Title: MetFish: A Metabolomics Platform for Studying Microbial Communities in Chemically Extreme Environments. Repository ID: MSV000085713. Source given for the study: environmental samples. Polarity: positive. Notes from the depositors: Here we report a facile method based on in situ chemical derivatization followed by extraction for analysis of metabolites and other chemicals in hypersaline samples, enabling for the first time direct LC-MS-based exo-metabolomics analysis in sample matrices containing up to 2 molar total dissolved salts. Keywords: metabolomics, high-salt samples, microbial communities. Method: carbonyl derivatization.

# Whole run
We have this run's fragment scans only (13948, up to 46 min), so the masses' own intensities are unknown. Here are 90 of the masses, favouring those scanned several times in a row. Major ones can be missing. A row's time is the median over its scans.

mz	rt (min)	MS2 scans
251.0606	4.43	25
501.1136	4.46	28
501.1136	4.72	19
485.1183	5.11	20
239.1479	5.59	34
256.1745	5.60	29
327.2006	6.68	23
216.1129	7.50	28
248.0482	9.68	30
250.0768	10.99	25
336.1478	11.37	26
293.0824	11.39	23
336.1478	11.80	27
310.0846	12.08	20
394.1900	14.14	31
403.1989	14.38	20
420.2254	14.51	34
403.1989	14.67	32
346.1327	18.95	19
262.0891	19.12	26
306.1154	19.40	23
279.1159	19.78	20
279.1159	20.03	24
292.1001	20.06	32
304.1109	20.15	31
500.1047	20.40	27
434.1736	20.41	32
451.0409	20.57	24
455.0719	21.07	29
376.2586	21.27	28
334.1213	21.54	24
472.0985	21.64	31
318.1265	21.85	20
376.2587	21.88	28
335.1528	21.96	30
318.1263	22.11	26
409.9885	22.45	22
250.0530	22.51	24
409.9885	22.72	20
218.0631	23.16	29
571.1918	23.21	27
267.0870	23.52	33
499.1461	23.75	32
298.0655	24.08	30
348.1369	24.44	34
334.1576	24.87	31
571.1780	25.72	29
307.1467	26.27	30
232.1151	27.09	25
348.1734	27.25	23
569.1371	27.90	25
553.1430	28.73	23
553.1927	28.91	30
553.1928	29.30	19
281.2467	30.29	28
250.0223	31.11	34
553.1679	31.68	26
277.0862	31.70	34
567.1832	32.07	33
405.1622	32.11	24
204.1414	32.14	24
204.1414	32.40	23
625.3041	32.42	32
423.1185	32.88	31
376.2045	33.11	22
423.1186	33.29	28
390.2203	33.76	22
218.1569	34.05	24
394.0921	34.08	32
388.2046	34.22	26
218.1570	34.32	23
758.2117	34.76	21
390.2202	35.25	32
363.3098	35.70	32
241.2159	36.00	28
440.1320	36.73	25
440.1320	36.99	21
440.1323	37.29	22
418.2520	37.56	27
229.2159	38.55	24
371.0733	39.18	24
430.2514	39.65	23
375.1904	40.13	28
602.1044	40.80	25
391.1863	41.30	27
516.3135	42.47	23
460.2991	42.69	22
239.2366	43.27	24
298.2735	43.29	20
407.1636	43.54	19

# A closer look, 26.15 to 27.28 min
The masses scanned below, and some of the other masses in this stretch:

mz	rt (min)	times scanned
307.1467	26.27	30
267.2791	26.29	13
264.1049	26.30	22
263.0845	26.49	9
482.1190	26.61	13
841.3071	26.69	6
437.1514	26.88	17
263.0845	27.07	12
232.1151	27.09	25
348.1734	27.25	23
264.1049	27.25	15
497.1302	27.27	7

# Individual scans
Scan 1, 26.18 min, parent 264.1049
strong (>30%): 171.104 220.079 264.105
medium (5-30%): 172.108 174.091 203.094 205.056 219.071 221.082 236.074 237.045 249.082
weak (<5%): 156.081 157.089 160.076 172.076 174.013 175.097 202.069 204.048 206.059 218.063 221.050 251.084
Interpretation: Ion C14H18NO2S+, likely [M+H]+ of C14H17NO2S; structure open. (p = 0.91).
Possible structures for C14H17NO2S [M+H]+ (probability):
- ethyl (R)-5-(dimethylamino)naphthalene-1-sulfinate, CCOS(=O)c1cccc2c(N(C)C)cccc12 0.15
- other 0.85
Fragment ions:
- m/z 264.105 precursor
- m/z 236.074 C12H14NO2S+ loss of C2H4
- m/z 220.079 C12H14NOS+ loss of C2H4O
- m/z 218.063 C12H12NOS+ loss of C2H6O
- m/z 160.076 C10H10NO+

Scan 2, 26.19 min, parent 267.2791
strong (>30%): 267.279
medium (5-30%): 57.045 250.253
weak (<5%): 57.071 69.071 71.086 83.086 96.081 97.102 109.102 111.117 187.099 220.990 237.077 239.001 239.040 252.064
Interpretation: Ion C17H35N2+, likely [M+H]+ of C17H34N2; structure open. (p = 0.81).
Fragment ions:
- m/z 267.279 precursor
- m/z 250.253 C17H32N+ loss of NH3
- m/z 111.117 C8H15+
- m/z 109.102 C8H13+
- m/z 97.102 C7H13+
- m/z 96.081 C6H10N+
- m/z 83.086 C6H11+
- m/z 71.086 C5H11+
- m/z 69.071 C5H9+
- m/z 57.071 C4H9+
- m/z 57.045 C2H5N2+

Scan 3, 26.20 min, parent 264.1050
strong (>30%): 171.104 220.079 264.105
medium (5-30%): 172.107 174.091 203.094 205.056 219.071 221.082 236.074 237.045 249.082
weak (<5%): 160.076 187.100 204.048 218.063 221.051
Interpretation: Ion C14H18NO2S+, likely [M+H]+ of C14H17NO2S; structure open. (p = 0.91). Likely class: Naphthalenes.
Possible structures for C14H17NO2S [M+H]+ (probability):
- ethyl (R)-5-(dimethylamino)naphthalene-1-sulfinate, CCOS(=O)c1cccc2c(N(C)C)cccc12 0.15
- other 0.85
Fragment ions:
- m/z 264.105 precursor
- m/z 236.074 C12H14NO2S+ loss of C2H4
- m/z 220.079 C12H14NOS+ loss of C2H4O

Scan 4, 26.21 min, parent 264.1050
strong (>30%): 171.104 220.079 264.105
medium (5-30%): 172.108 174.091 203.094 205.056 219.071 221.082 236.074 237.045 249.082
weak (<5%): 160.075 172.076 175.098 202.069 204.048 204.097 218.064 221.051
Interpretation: Ion C14H18NO2S+, likely [M+H]+ of C14H17NO2S; structure open. (p = 0.91). Likely class: Naphthalenes.
Possible structures for C14H17NO2S [M+H]+ (probability):
- ethyl (R)-5-(dimethylamino)naphthalene-1-sulfinate, CCOS(=O)c1cccc2c(N(C)C)cccc12 0.15
- other 0.85
Fragment ions:
- m/z 264.105 precursor
- m/z 236.074 C12H14NO2S+ loss of C2H4
- m/z 220.079 C12H14NOS+ loss of C2H4O
- m/z 218.064 C12H12NOS+ loss of C2H6O

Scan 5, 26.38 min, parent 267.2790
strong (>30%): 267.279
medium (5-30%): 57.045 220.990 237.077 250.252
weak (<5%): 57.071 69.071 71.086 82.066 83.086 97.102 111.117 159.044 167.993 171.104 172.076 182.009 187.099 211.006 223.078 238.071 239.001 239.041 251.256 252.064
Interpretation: Ion C17H35N2+, likely [M+H]+ of C17H34N2; structure open. (p = 0.81).
Fragment ions:
- m/z 267.279 precursor
- m/z 250.252 C17H32N+ loss of NH3
- m/z 111.117 C8H15+
- m/z 97.102 C7H13+
- m/z 83.086 C6H11+
- m/z 82.066 C5H8N+
- m/z 71.086 C5H11+
- m/z 69.071 C5H9+
- m/z 57.071 C4H9+
- m/z 57.045 C2H5N2+

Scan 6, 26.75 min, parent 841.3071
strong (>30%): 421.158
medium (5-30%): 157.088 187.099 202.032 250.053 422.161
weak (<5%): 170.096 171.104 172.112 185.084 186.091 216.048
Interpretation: Ion C48H49N4O6S2+, likely [2M+H]+ of C24H24N2O3S; structure open. Another ion of the same compound would help confirm this. (p = 0.76).
Fragment ions:
- m/z 170.096 C12H12N+

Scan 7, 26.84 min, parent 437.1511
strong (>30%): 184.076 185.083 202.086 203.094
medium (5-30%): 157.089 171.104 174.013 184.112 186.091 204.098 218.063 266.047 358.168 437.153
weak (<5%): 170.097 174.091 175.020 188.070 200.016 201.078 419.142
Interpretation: Candidate ion formulas, none certain: C15H25N4O11+, score 0.32; C24H25N2O4S+, score 0.20. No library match.

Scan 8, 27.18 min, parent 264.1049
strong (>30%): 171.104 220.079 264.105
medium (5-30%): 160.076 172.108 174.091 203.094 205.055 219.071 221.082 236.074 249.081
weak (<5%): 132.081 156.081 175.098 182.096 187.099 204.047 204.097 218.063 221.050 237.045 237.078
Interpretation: Ion C14H18NO2S+, likely [M+H]+ of C14H17NO2S; structure open. (p = 0.95).
Fragment ions:
- m/z 264.105 precursor
- m/z 236.074 C12H14NO2S+ loss of C2H4
- m/z 220.079 C12H14NOS+ loss of C2H4O
- m/z 160.076 C10H10NO+

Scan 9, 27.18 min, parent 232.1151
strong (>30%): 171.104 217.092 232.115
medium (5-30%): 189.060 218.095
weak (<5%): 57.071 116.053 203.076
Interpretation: Ion C14H18NS+, likely [M+H]+ of C14H17NS; structure open. (p = 0.92).
Fragment ions:
- m/z 232.115 precursor
- m/z 116.053 C5H10NS+
- m/z 57.071 C4H9+

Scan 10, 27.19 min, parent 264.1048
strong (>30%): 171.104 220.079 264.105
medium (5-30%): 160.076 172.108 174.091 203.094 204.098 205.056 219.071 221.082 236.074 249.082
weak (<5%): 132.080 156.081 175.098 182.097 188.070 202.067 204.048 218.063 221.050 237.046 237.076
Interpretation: Ion C14H18NO2S+, likely [M+H]+ of C14H17NO2S; structure open. (p = 0.97). Likely class: Naphthalenes.
Possible structures for C14H17NO2S [M+H]+ (probability):
- ethyl (R)-5-(dimethylamino)naphthalene-1-sulfinate, CCOS(=O)c1cccc2c(N(C)C)cccc12 0.11
- 5-ethylsulfonyl-N,N-dimethylnaphthalen-1-amine, CCS(=O)(=O)c1cccc2c(N(C)C)cccc12 0.06
- other 0.83
Fragment ions:
- m/z 264.105 precursor
- m/z 236.074 C12H14NO2S+ loss of C2H4
- m/z 220.079 C12H14NOS+ loss of C2H4O
- m/z 160.076 C10H10NO+

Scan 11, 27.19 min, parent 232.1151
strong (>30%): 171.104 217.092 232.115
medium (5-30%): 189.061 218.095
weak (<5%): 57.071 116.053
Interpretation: Ion C14H18NS+, likely [M+H]+ of C14H17NS; structure open. (p = 0.92).
Fragment ions:
- m/z 232.115 precursor
- m/z 116.053 C5H10NS+

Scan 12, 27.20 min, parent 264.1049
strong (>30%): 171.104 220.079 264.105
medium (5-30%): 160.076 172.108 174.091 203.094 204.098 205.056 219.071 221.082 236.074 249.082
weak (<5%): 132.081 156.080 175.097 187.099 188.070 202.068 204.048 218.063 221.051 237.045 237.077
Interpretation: Ion C14H18NO2S+, likely [M+H]+ of C14H17NO2S; structure open. (p = 0.97). Likely class: Naphthalenes.
Possible structures for C14H17NO2S [M+H]+ (probability):
- ethyl (R)-5-(dimethylamino)naphthalene-1-sulfinate, CCOS(=O)c1cccc2c(N(C)C)cccc12 0.11
- 5-ethylsulfonyl-N,N-dimethylnaphthalen-1-amine, CCS(=O)(=O)c1cccc2c(N(C)C)cccc12 0.06
- other 0.83
Fragment ions:
- m/z 264.105 precursor
- m/z 236.074 C12H14NO2S+ loss of C2H4
- m/z 220.079 C12H14NOS+ loss of C2H4O
- m/z 160.076 C10H10NO+

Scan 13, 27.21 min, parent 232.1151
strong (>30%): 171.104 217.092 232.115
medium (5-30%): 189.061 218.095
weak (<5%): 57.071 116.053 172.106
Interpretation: Ion C14H18NS+, likely [M+H]+ of C14H17NS; structure open. (p = 0.92).
Fragment ions:
- m/z 232.115 precursor
- m/z 116.053 C5H10NS+

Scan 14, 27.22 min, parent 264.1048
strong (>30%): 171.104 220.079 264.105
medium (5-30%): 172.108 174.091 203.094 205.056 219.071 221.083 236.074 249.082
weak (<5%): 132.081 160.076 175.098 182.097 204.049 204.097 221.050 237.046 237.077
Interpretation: Ion C14H18NO2S+, likely [M+H]+ of C14H17NO2S; structure open. (p = 0.94). Likely class: Naphthalenes.
Fragment ions:
- m/z 264.105 precursor
- m/z 236.074 C12H14NO2S+ loss of C2H4
- m/z 220.079 C12H14NOS+ loss of C2H4O
- m/z 160.076 C10H10NO+

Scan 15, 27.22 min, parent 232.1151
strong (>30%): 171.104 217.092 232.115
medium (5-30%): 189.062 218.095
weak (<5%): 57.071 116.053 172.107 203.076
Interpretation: Ion C14H18NS+, likely [M+H]+ of C14H17NS; structure open. (p = 0.92).
Fragment ions:
- m/z 232.115 precursor
- m/z 116.053 C5H10NS+

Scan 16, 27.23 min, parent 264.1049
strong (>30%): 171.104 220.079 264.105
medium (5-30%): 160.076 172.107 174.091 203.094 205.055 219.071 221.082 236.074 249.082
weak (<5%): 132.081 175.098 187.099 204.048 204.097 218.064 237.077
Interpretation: Ion C14H18NO2S+, likely [M+H]+ of C14H17NO2S; structure open. (p = 0.97).
Possible structures for C14H17NO2S [M+H]+ (probability):
- ethyl (R)-5-(dimethylamino)naphthalene-1-sulfinate, CCOS(=O)c1cccc2c(N(C)C)cccc12 0.11
- 5-ethylsulfonyl-N,N-dimethylnaphthalen-1-amine, CCS(=O)(=O)c1cccc2c(N(C)C)cccc12 0.06
- other 0.83
Fragment ions:
- m/z 264.105 precursor
- m/z 236.074 C12H14NO2S+ loss of C2H4
- m/z 220.079 C12H14NOS+ loss of C2H4O
- m/z 160.076 C10H10NO+

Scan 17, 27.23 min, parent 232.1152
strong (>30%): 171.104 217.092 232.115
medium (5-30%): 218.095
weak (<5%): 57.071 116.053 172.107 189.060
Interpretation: Ion C14H18NS+, likely [M+H]+ of C14H17NS; structure open. (p = 0.92)

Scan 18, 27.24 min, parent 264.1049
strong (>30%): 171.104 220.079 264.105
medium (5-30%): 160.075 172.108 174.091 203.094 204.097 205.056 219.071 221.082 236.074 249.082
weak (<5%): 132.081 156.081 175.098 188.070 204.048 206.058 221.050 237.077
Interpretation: Ion C14H18NO2S+, likely [M+H]+ of C14H17NO2S; structure open. (p = 0.94).
Fragment ions:
- m/z 264.105 precursor
- m/z 236.074 C12H14NO2S+ loss of C2H4
- m/z 220.079 C12H14NOS+ loss of C2H4O
- m/z 160.075 C10H10NO+

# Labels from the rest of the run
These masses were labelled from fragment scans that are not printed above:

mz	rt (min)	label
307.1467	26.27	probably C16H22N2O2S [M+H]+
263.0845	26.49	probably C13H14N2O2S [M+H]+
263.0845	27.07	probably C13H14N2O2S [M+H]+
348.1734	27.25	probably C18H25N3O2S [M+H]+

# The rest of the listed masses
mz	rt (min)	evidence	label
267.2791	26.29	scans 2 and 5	probably C17H34N2 [M+H]+
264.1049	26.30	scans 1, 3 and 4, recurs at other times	probably C14H17NO2S [M+H]+ (perhaps background, or a peak's tail)
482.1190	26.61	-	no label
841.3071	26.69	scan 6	probably C24H24N2O3S [2M+H]+
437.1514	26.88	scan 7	no label
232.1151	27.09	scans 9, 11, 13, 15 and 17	probably C14H17NS [M+H]+
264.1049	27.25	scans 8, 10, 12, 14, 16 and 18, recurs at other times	probably C14H17NO2S [M+H]+ (perhaps background, or a peak's tail)
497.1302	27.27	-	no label